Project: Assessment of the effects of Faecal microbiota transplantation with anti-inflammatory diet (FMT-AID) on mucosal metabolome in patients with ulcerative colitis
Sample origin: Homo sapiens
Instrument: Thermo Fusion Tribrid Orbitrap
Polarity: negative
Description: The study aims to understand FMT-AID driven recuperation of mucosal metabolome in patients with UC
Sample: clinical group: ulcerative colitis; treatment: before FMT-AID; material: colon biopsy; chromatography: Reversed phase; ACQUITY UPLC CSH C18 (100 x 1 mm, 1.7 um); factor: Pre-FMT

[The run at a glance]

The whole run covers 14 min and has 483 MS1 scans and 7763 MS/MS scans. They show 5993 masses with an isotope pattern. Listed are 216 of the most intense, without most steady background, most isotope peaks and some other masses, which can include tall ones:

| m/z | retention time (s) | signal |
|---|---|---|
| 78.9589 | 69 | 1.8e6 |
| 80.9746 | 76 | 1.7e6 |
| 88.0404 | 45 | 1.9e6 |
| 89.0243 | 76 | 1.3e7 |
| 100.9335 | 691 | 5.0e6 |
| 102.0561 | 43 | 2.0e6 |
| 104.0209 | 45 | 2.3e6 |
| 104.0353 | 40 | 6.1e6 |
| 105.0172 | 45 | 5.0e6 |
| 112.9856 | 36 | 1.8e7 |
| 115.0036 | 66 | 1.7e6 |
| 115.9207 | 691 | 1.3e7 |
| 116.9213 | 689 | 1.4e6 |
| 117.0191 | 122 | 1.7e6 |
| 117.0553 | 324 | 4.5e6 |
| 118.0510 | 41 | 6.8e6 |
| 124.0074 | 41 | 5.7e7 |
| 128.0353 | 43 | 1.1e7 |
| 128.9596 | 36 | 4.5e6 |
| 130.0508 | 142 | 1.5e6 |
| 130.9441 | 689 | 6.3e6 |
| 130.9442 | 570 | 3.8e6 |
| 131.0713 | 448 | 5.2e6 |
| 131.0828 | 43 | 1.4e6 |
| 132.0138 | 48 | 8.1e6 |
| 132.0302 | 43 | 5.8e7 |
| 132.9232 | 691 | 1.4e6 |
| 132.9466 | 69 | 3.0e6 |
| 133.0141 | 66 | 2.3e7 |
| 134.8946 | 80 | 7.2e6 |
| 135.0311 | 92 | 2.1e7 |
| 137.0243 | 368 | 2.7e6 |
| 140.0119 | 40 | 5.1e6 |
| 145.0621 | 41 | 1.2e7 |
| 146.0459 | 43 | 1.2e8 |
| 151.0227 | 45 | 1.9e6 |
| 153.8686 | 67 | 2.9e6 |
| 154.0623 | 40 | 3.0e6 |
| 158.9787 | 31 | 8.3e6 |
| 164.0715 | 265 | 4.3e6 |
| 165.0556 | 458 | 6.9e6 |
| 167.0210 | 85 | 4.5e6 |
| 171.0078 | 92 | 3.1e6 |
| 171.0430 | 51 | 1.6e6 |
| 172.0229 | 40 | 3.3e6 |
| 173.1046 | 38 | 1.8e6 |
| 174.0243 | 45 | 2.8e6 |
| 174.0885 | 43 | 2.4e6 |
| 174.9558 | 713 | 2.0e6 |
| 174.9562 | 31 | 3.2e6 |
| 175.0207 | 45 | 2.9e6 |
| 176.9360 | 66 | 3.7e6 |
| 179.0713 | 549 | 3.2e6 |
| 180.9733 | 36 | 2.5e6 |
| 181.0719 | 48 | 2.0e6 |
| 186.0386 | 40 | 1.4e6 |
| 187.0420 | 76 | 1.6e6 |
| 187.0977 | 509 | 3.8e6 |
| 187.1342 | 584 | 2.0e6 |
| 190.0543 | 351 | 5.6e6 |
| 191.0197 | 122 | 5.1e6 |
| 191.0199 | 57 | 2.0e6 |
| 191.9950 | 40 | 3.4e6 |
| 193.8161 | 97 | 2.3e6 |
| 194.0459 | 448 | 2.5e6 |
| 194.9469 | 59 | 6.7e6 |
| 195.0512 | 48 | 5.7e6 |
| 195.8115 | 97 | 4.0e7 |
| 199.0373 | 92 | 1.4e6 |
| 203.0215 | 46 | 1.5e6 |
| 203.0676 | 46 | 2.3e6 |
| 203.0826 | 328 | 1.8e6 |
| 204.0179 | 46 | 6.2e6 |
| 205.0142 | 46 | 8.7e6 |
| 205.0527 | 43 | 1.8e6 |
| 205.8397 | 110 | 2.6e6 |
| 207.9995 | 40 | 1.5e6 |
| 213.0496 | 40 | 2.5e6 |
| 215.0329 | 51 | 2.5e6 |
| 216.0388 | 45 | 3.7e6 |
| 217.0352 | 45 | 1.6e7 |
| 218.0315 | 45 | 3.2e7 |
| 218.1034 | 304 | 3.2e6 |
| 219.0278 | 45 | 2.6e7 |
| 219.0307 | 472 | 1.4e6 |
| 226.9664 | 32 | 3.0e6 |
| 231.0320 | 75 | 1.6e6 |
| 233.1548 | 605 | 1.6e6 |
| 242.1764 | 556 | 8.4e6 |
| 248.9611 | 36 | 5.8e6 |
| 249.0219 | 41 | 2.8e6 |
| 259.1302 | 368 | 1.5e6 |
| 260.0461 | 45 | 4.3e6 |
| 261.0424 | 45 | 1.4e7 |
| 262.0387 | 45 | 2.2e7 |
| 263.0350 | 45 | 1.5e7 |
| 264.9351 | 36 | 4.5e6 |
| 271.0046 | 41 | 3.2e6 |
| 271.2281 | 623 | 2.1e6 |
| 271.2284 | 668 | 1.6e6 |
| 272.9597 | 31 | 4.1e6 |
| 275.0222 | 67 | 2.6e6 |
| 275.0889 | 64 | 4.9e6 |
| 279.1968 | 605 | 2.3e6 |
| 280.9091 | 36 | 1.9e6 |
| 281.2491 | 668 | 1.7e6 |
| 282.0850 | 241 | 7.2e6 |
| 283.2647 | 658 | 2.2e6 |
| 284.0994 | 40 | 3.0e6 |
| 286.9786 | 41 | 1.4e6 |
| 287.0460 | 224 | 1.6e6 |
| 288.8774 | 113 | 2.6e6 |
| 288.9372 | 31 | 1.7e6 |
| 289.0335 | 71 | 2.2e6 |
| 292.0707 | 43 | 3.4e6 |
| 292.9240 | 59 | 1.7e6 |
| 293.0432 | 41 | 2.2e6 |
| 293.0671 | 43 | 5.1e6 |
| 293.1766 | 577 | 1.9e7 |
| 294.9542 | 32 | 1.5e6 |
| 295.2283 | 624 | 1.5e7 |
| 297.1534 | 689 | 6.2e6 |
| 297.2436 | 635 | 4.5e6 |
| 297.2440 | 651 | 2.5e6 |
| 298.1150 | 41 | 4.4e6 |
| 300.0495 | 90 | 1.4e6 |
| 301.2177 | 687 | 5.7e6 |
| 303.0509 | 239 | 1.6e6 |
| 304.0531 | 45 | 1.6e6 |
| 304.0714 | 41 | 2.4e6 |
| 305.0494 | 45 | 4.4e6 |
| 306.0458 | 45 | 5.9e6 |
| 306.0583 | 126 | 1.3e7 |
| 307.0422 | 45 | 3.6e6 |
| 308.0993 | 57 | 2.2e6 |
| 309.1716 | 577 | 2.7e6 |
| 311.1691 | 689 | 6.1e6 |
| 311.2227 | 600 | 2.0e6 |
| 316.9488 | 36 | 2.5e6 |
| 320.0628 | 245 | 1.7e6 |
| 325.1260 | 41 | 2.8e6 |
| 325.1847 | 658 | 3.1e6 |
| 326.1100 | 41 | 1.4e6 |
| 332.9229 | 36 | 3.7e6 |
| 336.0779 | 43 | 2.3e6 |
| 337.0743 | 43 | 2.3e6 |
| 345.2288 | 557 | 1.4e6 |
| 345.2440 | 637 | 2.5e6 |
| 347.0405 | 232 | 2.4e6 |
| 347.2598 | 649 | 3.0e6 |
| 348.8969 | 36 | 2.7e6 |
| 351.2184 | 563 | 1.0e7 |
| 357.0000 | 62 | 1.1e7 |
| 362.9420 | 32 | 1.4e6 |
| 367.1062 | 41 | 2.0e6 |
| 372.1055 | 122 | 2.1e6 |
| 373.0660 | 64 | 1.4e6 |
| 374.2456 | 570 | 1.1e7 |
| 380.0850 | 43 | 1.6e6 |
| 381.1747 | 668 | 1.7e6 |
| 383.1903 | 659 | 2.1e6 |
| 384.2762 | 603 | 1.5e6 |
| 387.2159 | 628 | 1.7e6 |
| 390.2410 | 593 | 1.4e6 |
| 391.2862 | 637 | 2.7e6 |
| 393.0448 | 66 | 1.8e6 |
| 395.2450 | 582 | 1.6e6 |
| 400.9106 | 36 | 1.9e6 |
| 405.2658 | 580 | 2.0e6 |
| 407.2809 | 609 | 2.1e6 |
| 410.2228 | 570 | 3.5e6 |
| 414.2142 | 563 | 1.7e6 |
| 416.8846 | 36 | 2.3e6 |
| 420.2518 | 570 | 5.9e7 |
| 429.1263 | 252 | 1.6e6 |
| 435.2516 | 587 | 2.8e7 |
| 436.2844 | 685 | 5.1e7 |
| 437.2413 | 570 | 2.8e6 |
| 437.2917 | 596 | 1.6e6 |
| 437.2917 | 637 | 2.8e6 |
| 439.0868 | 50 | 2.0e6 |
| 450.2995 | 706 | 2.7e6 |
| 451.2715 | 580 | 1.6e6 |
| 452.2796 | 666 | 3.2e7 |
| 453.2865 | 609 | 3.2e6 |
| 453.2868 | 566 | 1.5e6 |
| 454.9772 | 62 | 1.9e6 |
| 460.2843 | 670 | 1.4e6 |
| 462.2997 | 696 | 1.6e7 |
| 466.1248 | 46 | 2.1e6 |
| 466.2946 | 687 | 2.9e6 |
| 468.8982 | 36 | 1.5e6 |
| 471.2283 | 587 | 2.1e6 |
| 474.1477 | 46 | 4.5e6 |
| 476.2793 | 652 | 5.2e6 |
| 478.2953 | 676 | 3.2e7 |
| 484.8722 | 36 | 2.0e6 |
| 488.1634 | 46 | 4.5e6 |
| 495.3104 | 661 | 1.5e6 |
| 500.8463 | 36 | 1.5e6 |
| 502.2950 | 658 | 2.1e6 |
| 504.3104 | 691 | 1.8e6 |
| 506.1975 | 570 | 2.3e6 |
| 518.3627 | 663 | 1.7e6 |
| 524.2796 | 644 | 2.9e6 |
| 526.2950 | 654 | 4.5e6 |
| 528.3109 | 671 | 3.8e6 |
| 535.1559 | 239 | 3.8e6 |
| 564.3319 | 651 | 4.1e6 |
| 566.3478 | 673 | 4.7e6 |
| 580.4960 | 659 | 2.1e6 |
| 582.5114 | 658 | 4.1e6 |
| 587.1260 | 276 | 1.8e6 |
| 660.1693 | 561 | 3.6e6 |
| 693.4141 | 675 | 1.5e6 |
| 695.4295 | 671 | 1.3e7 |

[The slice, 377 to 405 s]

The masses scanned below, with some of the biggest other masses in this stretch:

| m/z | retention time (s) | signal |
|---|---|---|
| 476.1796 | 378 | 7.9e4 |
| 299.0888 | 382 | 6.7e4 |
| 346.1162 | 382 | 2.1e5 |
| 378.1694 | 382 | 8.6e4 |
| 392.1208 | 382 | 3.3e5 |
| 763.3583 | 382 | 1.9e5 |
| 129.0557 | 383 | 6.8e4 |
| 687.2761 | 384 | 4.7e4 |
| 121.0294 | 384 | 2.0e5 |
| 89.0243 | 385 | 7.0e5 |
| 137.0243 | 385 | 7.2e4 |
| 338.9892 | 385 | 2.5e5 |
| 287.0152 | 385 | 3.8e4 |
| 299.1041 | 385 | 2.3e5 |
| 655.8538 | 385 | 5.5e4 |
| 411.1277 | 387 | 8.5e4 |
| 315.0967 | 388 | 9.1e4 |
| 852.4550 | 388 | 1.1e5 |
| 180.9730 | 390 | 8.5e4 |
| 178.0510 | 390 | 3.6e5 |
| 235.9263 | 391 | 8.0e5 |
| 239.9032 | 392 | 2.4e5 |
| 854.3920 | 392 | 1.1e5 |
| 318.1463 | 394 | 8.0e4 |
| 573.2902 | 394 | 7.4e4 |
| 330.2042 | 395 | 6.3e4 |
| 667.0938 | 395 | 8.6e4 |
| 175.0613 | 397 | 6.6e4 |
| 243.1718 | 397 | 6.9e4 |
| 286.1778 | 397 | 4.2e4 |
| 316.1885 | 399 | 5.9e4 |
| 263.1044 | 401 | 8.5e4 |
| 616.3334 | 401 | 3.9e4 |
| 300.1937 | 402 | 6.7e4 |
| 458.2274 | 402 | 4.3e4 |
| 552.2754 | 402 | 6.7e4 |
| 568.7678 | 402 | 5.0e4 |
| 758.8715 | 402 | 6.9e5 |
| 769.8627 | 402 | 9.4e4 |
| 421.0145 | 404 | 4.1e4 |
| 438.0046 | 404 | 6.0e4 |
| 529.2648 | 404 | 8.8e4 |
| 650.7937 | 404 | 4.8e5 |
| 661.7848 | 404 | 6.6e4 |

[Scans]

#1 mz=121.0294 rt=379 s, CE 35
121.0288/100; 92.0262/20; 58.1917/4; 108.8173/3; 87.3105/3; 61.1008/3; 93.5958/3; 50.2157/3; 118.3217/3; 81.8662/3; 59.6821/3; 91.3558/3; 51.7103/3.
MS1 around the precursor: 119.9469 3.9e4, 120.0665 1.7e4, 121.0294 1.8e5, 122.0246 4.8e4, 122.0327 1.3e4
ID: Composition C7H5O2-; not identified further. This scan alone may not settle the call.

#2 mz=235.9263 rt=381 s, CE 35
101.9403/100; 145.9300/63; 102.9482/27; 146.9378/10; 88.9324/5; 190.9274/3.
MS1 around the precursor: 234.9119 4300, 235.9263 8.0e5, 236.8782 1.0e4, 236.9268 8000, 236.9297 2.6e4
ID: Reads as inorganic or metal-containing ion. Confidence 0.80.

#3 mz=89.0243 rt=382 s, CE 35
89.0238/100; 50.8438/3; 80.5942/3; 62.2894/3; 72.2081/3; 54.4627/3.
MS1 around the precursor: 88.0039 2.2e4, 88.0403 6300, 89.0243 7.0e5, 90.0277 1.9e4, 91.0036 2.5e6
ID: Composition C3H5O3-; not identified further. This scan alone may not settle the call.

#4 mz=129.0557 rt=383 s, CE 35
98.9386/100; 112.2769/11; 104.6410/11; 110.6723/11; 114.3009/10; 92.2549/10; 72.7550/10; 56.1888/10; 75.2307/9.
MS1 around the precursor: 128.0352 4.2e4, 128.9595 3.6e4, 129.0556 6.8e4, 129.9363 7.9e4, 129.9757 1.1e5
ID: Best ion formula, uncertain: C6H9O3-. This scan alone may not settle the call. Some main peaks are unassigned, so the spectrum may be mixed. The spectrum may be mixed.

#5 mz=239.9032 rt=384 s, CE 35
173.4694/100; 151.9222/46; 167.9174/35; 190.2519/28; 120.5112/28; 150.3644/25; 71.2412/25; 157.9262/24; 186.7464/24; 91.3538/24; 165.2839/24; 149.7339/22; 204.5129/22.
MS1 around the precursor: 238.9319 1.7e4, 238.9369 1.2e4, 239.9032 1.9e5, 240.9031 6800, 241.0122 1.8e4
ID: Reads as inorganic or metal-containing ion. This scan alone may not settle the call. Confidence 0.78.

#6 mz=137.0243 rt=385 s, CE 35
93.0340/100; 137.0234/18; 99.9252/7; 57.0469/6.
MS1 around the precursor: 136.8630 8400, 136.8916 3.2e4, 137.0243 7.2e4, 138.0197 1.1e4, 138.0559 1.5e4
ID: Ion C7H5O3-, likely [M-H]- of C7H6O3; structure open. Confidence 0.93.
Candidates for C7H6O3 [M-H]-, with the chance of each: Salicylic acid, O=C(O)c1ccccc1O 34% | 4-Hydroxybenzoic acid, O=C(O)c1ccc(O)cc1 4% | 3-hydroxybenzoic acid, O=C(O)c1cccc(O)c1 3% | something else 59%
Annotated peaks: 93.0340 = C6H5O- loss of CO2 | 137.0234 = C7H5O3- precursor

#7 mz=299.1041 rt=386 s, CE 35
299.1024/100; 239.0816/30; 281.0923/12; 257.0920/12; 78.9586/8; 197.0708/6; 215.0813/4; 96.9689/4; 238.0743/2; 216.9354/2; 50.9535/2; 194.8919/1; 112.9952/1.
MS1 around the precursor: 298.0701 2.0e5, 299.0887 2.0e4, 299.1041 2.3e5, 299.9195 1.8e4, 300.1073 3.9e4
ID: Composition C16H15N2O4-; not identified further. Confidence 1.00. Class: Benzene and substituted derivatives.
Annotated peaks: 197.0708 = C12H9N2O- loss of C4H6O3 | 215.0813 = C12H11N2O2- loss of C4H4O2 | 239.0816 = C14H11N2O2- loss of C2H4O2 | 257.0920 = C14H13N2O3- loss of C2H2O | 281.0923 = C16H13N2O3- loss of H2O | 299.1024 = C16H15N2O4- precursor

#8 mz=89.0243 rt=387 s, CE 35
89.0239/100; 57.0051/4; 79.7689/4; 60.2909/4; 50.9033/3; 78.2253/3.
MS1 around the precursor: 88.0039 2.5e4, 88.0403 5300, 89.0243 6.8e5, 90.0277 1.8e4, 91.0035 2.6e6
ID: Composition C3H5O3-; not identified further. This scan alone may not settle the call.

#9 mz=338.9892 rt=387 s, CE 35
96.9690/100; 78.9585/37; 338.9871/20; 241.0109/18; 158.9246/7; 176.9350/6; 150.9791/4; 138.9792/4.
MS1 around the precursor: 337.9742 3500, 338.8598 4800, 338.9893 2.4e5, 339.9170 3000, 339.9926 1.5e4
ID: Ion C6H13O12P2-, likely [M-H]- of C6H14O12P2; structure open. Confidence 0.99. Class: Organooxygen compounds.
Annotated peaks: 78.9585 = O3P- | 96.9690 = H2O4P- | 241.0109 = C6H10O8P- loss of H3PO4 | 338.9871 = C6H13O12P2- precursor

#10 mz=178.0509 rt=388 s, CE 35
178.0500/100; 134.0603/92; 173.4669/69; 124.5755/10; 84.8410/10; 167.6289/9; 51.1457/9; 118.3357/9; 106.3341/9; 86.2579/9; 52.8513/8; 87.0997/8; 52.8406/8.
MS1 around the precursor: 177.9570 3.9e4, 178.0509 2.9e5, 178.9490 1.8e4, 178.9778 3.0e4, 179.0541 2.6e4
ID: Composition C9H8NO3-; not identified further. This scan alone may not settle the call.

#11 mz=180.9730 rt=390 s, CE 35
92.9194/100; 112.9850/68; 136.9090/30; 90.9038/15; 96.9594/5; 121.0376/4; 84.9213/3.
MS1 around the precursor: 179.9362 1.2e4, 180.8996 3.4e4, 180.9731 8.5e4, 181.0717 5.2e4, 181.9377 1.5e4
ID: Reads as inorganic or metal-containing ion. Confidence 0.80. The spectrum may be mixed.

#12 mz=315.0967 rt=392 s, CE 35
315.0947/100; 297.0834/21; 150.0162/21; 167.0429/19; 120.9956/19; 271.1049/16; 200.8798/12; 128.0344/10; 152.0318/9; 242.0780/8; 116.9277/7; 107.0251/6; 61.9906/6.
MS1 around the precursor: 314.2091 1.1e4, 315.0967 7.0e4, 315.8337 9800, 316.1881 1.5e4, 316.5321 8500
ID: Best ion formula, uncertain: C14H16N2NaO5-. Confidence 0.86. Class: Carboxylic acids and derivatives. This ion alone may not settle the call.
Annotated peaks: 107.0251 = C5H3N2O- | 128.0344 = C5H6NO3- loss of C9H10NNaO2 | 150.0162 = C5H5NNaO3- loss of C9H11NO2 | 152.0318 = C5H7NNaO3- loss of C9H9NO2 | 167.0429 = C5H8N2NaO3- loss of C9H8O2 | 242.0780 = C12H13NNaO3- loss of C2H3NO2 | 271.1049 = C13H16N2NaO3- loss of CO2 | 297.0834 = C14H14N2NaO4- loss of H2O | 315.0947 = C14H16N2NaO5- precursor

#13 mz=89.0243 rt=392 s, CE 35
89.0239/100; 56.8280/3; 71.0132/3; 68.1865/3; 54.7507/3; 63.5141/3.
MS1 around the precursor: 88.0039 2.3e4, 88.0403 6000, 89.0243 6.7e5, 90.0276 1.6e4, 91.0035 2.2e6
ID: Composition C3H5O3-; not identified further. This scan alone may not settle the call.

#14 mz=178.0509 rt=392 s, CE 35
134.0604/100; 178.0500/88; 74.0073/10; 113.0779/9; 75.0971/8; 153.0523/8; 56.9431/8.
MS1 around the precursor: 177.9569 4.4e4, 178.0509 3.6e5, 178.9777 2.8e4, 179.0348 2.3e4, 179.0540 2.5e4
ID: Ion C9H8NO3-, likely [M-H]- of C9H9NO3; structure open. Confidence 0.86.
Candidates for C9H9NO3 [M-H]-, with the chance of each: 4-Acetamidobenzoic acid, CC(=O)Nc1ccc(C(=O)O)cc1 30% | Hippuric acid, O=C(O)CNC(=O)c1ccccc1 4% | something else 66%
Annotated peaks: 134.0604 = C8H8NO- loss of CO2 | 178.0500 = C9H8NO3- precursor

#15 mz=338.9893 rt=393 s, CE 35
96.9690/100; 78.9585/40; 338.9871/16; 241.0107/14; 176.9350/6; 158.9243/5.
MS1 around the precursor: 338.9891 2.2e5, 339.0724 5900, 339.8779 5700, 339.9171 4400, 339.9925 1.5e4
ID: Ion C6H13O12P2-, likely [M-H]- of C6H14O12P2; structure open. Confidence 0.99. Class: Organooxygen compounds.
Annotated peaks: 78.9585 = O3P- | 96.9690 = H2O4P- | 241.0107 = C6H10O8P- loss of H3PO4 | 338.9871 = C6H13O12P2- precursor

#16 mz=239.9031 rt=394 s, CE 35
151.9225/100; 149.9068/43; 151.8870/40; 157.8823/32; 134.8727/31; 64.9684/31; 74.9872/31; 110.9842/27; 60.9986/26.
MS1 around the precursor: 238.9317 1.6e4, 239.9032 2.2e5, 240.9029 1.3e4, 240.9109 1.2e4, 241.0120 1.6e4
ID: Reads as inorganic or metal-containing ion. Confidence 0.65.

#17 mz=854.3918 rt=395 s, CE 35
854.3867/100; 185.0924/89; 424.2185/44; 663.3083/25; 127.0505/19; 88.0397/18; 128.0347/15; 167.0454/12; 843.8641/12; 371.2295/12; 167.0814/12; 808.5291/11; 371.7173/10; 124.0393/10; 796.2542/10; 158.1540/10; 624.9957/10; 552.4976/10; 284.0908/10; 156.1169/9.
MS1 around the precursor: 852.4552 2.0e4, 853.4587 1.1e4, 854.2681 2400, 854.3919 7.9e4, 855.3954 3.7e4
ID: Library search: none. No formula scored well.

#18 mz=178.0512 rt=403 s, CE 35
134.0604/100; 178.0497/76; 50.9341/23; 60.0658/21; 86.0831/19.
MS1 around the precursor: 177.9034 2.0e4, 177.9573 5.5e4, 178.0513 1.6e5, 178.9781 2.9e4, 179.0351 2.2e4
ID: Ion C9H8NO3-, likely [M-H]- of C9H9NO3; structure open. Confidence 0.95.
Candidates for C9H9NO3 [M-H]-, with the chance of each: 4-Acetamidobenzoic acid, CC(=O)Nc1ccc(C(=O)O)cc1 34% | Hippuric acid, O=C(O)CNC(=O)c1ccccc1 6% | something else 60%
Annotated peaks: 134.0604 = C8H8NO- loss of CO2 | 178.0497 = C9H8NO3- precursor

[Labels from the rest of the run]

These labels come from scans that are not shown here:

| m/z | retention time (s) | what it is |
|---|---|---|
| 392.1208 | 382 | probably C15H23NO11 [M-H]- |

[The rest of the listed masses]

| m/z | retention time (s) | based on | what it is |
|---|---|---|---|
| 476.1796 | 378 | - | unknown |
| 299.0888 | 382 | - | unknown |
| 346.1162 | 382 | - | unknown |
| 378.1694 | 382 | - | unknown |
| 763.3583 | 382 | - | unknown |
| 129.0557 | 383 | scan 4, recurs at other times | tentatively C6H9O3- (the spectrum may be mixed) (perhaps background, or a peak's tail) |
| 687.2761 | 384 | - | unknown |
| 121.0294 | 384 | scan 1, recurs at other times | probably C7H5O2- (perhaps background, or a peak's tail) |
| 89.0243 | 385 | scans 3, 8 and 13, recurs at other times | probably C3H5O3- (perhaps background, or a peak's tail) |
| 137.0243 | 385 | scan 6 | probably C7H6O3 [M-H]- |
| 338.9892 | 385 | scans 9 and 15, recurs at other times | probably C6H14O12P2 [M-H]- (perhaps background, or a peak's tail) |
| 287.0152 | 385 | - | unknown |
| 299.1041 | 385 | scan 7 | C16H15N2O4- |
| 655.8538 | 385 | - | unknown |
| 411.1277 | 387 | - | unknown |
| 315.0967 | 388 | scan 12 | tentatively C14H16N2NaO5- |
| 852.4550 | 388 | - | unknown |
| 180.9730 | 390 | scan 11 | probably an inorganic or metal-containing ion |
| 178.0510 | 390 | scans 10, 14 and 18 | probably C9H9NO3 [M-H]- |
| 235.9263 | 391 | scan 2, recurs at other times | probably an inorganic or metal-containing ion (perhaps background, or a peak's tail) |
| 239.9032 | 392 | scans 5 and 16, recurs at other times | probably an inorganic or metal-containing ion (perhaps background, or a peak's tail) |
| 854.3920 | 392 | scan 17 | unknown |
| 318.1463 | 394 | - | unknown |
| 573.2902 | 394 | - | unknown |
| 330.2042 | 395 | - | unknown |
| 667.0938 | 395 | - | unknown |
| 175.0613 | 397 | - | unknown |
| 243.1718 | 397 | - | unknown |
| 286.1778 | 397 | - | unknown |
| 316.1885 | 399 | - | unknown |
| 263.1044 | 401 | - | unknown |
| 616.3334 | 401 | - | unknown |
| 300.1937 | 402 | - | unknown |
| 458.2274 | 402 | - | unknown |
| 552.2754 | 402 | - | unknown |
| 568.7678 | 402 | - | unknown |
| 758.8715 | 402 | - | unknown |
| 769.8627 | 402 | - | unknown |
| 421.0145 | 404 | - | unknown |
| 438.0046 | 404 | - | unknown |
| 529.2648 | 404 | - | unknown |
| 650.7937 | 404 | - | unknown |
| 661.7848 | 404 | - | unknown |